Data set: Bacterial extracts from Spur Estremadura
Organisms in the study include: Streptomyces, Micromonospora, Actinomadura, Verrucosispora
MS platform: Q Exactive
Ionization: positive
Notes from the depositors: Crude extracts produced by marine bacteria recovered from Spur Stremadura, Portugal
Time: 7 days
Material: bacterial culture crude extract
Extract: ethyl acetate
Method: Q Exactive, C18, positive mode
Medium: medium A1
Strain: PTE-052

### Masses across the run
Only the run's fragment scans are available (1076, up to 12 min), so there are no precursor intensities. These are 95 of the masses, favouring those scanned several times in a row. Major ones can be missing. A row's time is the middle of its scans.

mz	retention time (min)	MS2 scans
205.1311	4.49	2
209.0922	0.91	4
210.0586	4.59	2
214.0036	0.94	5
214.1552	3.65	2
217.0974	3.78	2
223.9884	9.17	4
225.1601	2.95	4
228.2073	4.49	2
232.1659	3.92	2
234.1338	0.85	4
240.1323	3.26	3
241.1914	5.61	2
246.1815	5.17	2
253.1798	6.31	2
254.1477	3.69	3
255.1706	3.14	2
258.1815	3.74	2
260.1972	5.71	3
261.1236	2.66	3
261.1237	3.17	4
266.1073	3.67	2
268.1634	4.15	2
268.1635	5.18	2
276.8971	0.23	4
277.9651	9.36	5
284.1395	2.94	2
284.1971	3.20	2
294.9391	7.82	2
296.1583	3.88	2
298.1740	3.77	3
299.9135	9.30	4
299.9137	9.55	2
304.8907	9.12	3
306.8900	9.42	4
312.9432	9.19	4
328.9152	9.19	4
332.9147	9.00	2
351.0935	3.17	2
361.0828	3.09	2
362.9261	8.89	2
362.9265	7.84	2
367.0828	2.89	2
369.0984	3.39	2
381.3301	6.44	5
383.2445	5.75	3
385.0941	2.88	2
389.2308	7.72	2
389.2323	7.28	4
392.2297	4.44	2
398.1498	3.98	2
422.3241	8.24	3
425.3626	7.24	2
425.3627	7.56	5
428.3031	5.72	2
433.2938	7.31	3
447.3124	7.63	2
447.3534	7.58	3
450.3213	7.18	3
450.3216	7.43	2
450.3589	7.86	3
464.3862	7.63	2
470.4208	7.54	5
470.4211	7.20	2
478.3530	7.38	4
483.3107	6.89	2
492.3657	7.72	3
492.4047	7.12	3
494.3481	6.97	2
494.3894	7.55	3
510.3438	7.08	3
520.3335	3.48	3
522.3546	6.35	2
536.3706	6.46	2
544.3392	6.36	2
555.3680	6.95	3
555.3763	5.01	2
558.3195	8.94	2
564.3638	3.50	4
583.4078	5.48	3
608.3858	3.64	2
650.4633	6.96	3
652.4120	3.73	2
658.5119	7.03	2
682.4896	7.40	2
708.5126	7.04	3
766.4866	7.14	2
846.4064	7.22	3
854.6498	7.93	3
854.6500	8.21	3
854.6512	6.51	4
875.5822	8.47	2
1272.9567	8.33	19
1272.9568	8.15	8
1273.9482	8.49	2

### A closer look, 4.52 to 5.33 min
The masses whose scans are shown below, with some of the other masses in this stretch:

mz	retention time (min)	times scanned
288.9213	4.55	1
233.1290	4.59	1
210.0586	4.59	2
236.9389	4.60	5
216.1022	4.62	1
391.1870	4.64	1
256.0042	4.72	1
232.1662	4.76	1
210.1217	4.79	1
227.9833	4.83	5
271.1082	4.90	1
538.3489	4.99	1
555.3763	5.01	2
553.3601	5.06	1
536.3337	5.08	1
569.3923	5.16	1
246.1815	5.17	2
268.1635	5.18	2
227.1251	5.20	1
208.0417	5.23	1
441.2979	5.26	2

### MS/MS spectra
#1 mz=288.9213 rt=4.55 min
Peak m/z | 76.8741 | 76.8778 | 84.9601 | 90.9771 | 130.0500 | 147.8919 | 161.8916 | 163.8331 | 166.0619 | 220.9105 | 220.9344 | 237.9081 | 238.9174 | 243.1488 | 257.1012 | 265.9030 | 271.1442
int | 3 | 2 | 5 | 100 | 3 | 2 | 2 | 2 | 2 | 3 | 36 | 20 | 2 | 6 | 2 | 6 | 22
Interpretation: Reads as inorganic or metal-containing ion. Confidence 0.80.

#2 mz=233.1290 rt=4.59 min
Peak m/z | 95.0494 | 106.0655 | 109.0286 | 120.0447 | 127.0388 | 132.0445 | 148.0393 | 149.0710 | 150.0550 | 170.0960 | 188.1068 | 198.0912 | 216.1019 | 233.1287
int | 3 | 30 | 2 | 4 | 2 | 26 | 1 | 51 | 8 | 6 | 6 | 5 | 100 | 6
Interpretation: Ion C13H17N2O2+, likely [M+H]+ of C13H16N2O2; structure open. Confidence 0.70.
Peaks:
- 106.0655 C7H8N+
- 132.0445 C8H6NO+
- 149.0710 C8H9N2O+ (C5H8O lost)
- 150.0550 C8H8NO2+ (C5H9N lost)
- 170.0960 C12H12N+ (CH5NO2 lost)
- 188.1068 C12H14NO+ (CH3NO lost)
- 198.0912 C13H12NO+ (H2O + NH3 lost)
- 216.1019 C13H14NO2+ (NH3 lost)
- 233.1287 C13H17N2O2+ (precursor)
Possible structures for C13H16N2O2 [M+H]+ (probability):
- NC(=O)c1ccccc1NCC1CCCC1=O (in silico), p=0.12
- not listed, p=0.88

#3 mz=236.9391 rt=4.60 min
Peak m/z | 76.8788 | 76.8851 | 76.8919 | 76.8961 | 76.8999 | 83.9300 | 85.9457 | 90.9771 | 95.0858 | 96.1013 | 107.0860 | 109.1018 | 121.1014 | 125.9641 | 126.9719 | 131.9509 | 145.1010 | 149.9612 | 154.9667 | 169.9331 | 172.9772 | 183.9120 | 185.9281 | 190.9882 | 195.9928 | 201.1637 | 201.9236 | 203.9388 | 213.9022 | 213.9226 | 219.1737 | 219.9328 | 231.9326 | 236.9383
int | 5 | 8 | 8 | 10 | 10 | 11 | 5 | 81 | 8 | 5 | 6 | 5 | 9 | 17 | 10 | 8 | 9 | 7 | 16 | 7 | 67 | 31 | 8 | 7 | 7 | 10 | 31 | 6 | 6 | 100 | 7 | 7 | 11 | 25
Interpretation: Reads as inorganic or metal-containing ion. Confidence 0.80.

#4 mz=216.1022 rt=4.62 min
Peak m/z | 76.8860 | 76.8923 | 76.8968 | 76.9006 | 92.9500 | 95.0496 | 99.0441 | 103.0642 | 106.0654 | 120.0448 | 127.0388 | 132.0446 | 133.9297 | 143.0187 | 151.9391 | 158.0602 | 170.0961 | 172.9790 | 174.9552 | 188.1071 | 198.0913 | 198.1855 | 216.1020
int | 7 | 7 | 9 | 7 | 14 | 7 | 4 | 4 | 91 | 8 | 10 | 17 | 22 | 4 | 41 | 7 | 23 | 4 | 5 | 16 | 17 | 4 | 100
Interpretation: Comes out with scan 2, and together they fit one molecule, C13H16N2O2, as [M+H]+ there and [M+H-NH3]+ here. That would make the ion C13H14NO2+.
Peaks:
- 95.0496 C6H7O+
- 99.0441 C5H7O2+
- 106.0654 C7H8N+
- 120.0448 C7H6NO+ (C6H8O lost)
- 132.0446 C8H6NO+ (C5H8O lost)
- 158.0602 C10H8NO+ (C3H6O lost)
- 170.0961 C12H12N+ (CH2O2 lost)
- 188.1071 C12H14NO+ (CO lost)
- 198.0913 C13H12NO+ (H2O lost)
- 216.1020 C13H14NO2+ (precursor)

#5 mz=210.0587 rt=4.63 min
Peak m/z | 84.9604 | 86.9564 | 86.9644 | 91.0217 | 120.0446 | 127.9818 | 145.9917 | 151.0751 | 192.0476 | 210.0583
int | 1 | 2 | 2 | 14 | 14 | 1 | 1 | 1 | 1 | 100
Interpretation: Tentatively Aerugine, OCC1CSC(c2ccccc2O)=N1 (C10H11NO2S, [M+H]+). Confidence 0.61.
Peaks:
- 91.0217 C3H7OS+
- 120.0446 C7H6NO+ (C3H6OS lost)
- 151.0751 C9H11O2+ (CHNS lost)
- 192.0476 C10H10NOS+ (H2O lost)
- 210.0583 C10H12NO2S+ (precursor)
Possible structures for C10H11NO2S [M+H]+ (probability):
- Aerugine, OCC1CSC(c2ccccc2O)=N1, p=0.61
- not listed, p=0.39

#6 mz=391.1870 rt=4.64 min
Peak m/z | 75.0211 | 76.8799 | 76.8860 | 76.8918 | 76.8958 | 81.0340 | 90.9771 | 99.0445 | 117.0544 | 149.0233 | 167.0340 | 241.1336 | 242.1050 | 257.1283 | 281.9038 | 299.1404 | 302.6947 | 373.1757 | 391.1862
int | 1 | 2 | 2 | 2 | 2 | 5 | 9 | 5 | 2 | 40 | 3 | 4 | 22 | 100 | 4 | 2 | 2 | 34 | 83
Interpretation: Ion C20H27N2O6+, likely [M+H]+ of C20H26N2O6; structure open. Confidence 0.76.
Peaks:
- 81.0340 C5H5O+
- 99.0445 C5H7O2+
- 149.0233 C8H5O3+
- 241.1336 C15H17N2O+
- 242.1050 C14H14N2O2+•
- 257.1283 C15H17N2O2+
- 373.1757 C20H25N2O5+ (H2O lost)
- 391.1862 C20H27N2O6+ (precursor)

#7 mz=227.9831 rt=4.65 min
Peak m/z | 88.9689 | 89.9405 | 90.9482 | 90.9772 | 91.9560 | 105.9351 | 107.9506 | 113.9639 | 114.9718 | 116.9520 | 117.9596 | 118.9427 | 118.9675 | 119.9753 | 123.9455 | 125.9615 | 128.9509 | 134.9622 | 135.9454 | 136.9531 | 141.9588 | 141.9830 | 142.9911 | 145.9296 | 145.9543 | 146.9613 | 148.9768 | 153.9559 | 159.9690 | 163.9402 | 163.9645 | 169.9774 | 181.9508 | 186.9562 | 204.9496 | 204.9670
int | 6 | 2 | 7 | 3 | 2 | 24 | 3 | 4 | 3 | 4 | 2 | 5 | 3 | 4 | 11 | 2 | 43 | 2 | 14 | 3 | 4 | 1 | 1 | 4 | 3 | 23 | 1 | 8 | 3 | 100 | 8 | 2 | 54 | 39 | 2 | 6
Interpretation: Reads as inorganic or metal-containing ion. Confidence 0.80.

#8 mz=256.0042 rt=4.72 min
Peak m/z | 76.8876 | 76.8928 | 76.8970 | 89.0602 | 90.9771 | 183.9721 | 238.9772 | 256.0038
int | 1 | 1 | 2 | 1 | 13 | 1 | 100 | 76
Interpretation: Best ion formula, uncertain: C10H8Cl2N3O+. Confidence 0.51.
Peaks:
- 238.9772 C10H5Cl2N2O+ (NH3 lost)
- 256.0038 C10H8Cl2N3O+ (precursor)
Possible structures for C10H7Cl2N3O [M+H]+ (probability):
- 1-(3,4-dichlorophenyl)imidazole-4-carboxamide, NC(=O)c1cn(-c2ccc(Cl)c(Cl)c2)cn1, p=0.12
- not listed, p=0.88

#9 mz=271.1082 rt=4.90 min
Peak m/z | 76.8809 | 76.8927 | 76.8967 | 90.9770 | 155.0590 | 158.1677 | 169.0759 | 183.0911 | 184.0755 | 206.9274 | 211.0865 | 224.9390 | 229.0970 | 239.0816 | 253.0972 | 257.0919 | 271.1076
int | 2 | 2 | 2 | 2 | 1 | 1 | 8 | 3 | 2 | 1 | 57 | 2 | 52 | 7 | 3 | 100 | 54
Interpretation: Ion C15H15N2O3+, likely [M+H]+ of C15H14N2O3; structure open. Confidence 1.00.
Peaks:
- 169.0759 C11H9N2+
- 211.0865 C13H11N2O+ (C2H4O2 lost)
- 229.0970 C13H13N2O2+ (C2H2O lost)
- 239.0816 C14H11N2O2+ (CH4O lost)
- 257.0919 C14H13N2O3+ (CH2 lost)
- 271.1076 C15H15N2O3+ (precursor)
Possible structures for C15H14N2O3 [M+H]+ (probability):
- Sphecoline C, COC(=O)c1cc2c([nH]c3ccccc32)c(C(C)O)n1, p=0.14
- COC(=O)c1cc2c([nH]c3ccccc32)c(CCO)n1 (in silico), p=0.04
- not listed, p=0.82

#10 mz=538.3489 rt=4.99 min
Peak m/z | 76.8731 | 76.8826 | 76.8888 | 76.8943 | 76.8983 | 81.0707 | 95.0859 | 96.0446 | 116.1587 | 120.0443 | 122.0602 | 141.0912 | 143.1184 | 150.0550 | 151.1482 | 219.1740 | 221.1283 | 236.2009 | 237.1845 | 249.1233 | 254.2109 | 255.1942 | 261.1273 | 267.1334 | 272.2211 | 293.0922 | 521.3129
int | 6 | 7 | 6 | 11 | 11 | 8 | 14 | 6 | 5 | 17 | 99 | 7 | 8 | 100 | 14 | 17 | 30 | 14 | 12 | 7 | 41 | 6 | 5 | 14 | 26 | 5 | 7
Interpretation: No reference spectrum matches. No confident formula. By mass alone: 151.1482 C11H19+, 143.1184 C7H15N2O+, 141.0912 C8H13O2+, 122.0602 C7H8NO+, 96.0446 C5H6NO+, 95.0859 C7H11+, 81.0707 C6H9+.

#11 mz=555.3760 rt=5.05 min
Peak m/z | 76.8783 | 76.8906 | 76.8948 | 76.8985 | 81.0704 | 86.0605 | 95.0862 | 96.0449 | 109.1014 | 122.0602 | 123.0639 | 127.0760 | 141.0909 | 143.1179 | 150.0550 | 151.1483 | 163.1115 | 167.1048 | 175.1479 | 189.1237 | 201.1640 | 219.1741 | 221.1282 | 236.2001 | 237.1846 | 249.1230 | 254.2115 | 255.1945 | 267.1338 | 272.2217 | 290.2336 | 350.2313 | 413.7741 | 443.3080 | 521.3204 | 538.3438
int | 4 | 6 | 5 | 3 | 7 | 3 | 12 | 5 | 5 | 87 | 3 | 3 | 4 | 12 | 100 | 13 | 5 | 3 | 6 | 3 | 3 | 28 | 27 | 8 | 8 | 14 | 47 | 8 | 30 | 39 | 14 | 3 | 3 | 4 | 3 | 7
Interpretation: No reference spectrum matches. No confident formula. By mass alone: 151.1483 C11H19+, 122.0602 C7H8NO+, 109.1014 C8H13+, 95.0862 C7H11+, 81.0704 C6H9+.

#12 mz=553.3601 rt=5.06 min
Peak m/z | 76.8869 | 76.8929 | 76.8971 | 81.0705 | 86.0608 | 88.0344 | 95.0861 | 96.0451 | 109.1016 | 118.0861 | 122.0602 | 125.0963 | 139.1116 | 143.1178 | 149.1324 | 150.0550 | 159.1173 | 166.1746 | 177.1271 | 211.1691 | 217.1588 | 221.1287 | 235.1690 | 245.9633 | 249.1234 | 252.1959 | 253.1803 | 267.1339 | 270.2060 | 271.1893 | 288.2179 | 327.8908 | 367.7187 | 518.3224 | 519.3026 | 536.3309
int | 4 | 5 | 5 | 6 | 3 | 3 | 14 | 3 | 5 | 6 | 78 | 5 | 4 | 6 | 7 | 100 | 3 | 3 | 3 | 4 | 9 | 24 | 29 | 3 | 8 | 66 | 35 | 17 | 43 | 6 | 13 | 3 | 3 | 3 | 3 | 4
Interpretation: Best ion formula, uncertain: C28H49N4O7+. Confidence 0.81.
Peaks:
- 81.0705 C6H9+
- 95.0861 C7H11+
- 109.1016 C8H13+
- 118.0861 C5H12NO2+
- 122.0602 C7H8NO+
- 125.0963 C8H13O+
- 143.1178 C7H15N2O+
- 149.1324 C11H17+
- 150.0550 C8H8NO2+
- 217.1588 C15H21O+
- 221.1287 C12H17N2O2+
- 235.1690 C15H23O2+
- 249.1234 C13H17N2O3+
- 252.1959 C15H26NO2+
- 253.1803 C15H25O3+
- 267.1339 C13H19N2O4+
- 270.2060 C15H28NO3+
- 288.2179 C15H30NO4+

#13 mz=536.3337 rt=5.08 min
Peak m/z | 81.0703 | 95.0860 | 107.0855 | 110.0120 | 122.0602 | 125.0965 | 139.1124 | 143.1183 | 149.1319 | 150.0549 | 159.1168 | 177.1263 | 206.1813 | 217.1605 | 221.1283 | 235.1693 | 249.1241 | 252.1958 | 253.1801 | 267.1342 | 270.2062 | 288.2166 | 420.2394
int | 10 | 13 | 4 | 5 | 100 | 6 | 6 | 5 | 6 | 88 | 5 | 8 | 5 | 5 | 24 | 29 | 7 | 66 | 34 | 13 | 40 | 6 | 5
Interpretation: Best ion formula, uncertain: C28H46N3O7+. This ion alone may not settle the call. Confidence 0.79.
Peaks:
- 81.0703 C6H9+
- 95.0860 C7H11+
- 107.0855 C8H11+
- 122.0602 C7H8NO+
- 125.0965 C8H13O+
- 139.1124 C9H15O+
- 143.1183 C7H15N2O+
- 149.1319 C11H17+
- 150.0549 C8H8NO2+
- 159.1168 C12H15+
- 221.1283 C12H17N2O2+
- 235.1693 C15H23O2+
- 249.1241 C13H17N2O3+
- 252.1958 C15H26NO2+
- 253.1801 C15H25O3+
- 267.1342 C13H19N2O4+
- 270.2062 C15H28NO3+
- 288.2166 C15H30NO4+
- 420.2394 C23H34NO6+

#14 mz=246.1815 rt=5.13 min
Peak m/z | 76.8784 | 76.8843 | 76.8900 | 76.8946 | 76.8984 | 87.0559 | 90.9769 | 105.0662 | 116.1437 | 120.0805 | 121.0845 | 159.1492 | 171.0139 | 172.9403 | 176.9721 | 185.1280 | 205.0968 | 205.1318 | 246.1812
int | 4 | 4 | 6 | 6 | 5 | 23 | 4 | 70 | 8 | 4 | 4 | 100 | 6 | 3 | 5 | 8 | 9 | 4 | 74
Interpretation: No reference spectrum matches. Formula candidates: C11H24N3O3+ 0.42. By mass alone: 116.1437 C7H18N+, 105.0662 C3H9N2O2+, 87.0559 C3H7N2O+.

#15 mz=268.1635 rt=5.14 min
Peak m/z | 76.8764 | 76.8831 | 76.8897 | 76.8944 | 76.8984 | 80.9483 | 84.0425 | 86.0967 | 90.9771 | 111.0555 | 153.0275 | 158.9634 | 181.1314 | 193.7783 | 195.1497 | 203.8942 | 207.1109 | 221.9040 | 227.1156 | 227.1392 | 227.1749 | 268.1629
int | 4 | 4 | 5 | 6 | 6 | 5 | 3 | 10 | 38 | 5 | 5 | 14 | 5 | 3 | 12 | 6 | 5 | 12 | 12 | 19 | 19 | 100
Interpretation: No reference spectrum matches. No confident formula. By mass alone: 86.0967 C5H12N+. Often a marker: 86.0967 (leucine or isoleucine immonium); isomers are possible.

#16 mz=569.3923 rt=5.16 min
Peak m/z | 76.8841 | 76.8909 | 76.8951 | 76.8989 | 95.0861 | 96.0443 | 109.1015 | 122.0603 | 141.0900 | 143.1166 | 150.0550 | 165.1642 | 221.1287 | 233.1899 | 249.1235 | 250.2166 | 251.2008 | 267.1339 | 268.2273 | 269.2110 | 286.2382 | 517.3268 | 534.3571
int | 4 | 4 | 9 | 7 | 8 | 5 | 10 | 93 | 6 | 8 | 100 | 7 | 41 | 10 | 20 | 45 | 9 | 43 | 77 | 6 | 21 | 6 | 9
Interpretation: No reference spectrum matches. No confident formula. By mass alone: 165.1642 C12H21+, 122.0603 C7H8NO+, 109.1015 C8H13+, 95.0861 C7H11+.

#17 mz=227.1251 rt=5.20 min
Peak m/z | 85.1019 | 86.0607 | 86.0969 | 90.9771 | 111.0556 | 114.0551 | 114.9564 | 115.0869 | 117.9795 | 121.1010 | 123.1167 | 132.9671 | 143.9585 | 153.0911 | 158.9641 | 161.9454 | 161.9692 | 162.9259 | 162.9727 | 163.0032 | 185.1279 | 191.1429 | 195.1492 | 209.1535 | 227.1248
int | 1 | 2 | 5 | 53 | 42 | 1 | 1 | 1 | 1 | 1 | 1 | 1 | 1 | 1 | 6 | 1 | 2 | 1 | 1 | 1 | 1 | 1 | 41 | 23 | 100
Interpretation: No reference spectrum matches. No confident formula.

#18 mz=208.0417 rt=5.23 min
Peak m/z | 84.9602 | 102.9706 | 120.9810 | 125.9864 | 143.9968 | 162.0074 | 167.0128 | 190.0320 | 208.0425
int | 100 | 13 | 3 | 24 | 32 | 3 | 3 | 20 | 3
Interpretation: Reads as inorganic or metal-containing ion. Confidence 0.80.

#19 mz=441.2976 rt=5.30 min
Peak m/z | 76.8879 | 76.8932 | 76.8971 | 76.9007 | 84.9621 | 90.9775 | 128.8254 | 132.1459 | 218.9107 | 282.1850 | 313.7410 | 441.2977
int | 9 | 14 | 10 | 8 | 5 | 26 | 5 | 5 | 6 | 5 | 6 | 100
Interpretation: Best ion formula, uncertain: C26H42NaO4+. A better scan would help confirm this.

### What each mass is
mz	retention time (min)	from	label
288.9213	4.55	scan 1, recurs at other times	probably an inorganic or metal-containing ion (perhaps background, or a peak's tail)
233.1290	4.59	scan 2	probably C13H16N2O2 [M+H]+
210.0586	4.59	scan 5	tentatively Aerugine, C10H11NO2S [M+H]+
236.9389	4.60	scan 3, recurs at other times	probably an inorganic or metal-containing ion (perhaps background, or a peak's tail)
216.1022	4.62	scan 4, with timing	probably [M+H-NH3]+ of the molecule that gives 233.1290 (C13H16N2O2)
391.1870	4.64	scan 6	probably C20H26N2O6 [M+H]+
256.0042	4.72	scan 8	tentatively C10H8Cl2N3O+
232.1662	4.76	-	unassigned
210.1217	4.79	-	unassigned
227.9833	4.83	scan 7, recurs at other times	probably an inorganic or metal-containing ion (perhaps background, or a peak's tail)
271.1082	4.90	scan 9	probably C15H14N2O3 [M+H]+
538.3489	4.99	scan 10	unassigned
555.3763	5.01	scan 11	unassigned
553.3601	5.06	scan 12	tentatively C28H49N4O7+
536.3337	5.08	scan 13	tentatively C28H46N3O7+
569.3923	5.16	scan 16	unassigned
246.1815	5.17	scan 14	unassigned
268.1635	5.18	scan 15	unassigned
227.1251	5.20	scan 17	unassigned
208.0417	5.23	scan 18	probably an inorganic or metal-containing ion
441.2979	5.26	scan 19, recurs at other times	tentatively C26H42NaO4+ (perhaps background, or a peak's tail)

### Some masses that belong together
- At 4.59 min, 2 masses probably come from one molecule, C13H16N2O2: 233.1290 [M+H]+ and 216.1022 [M+H-NH3]+.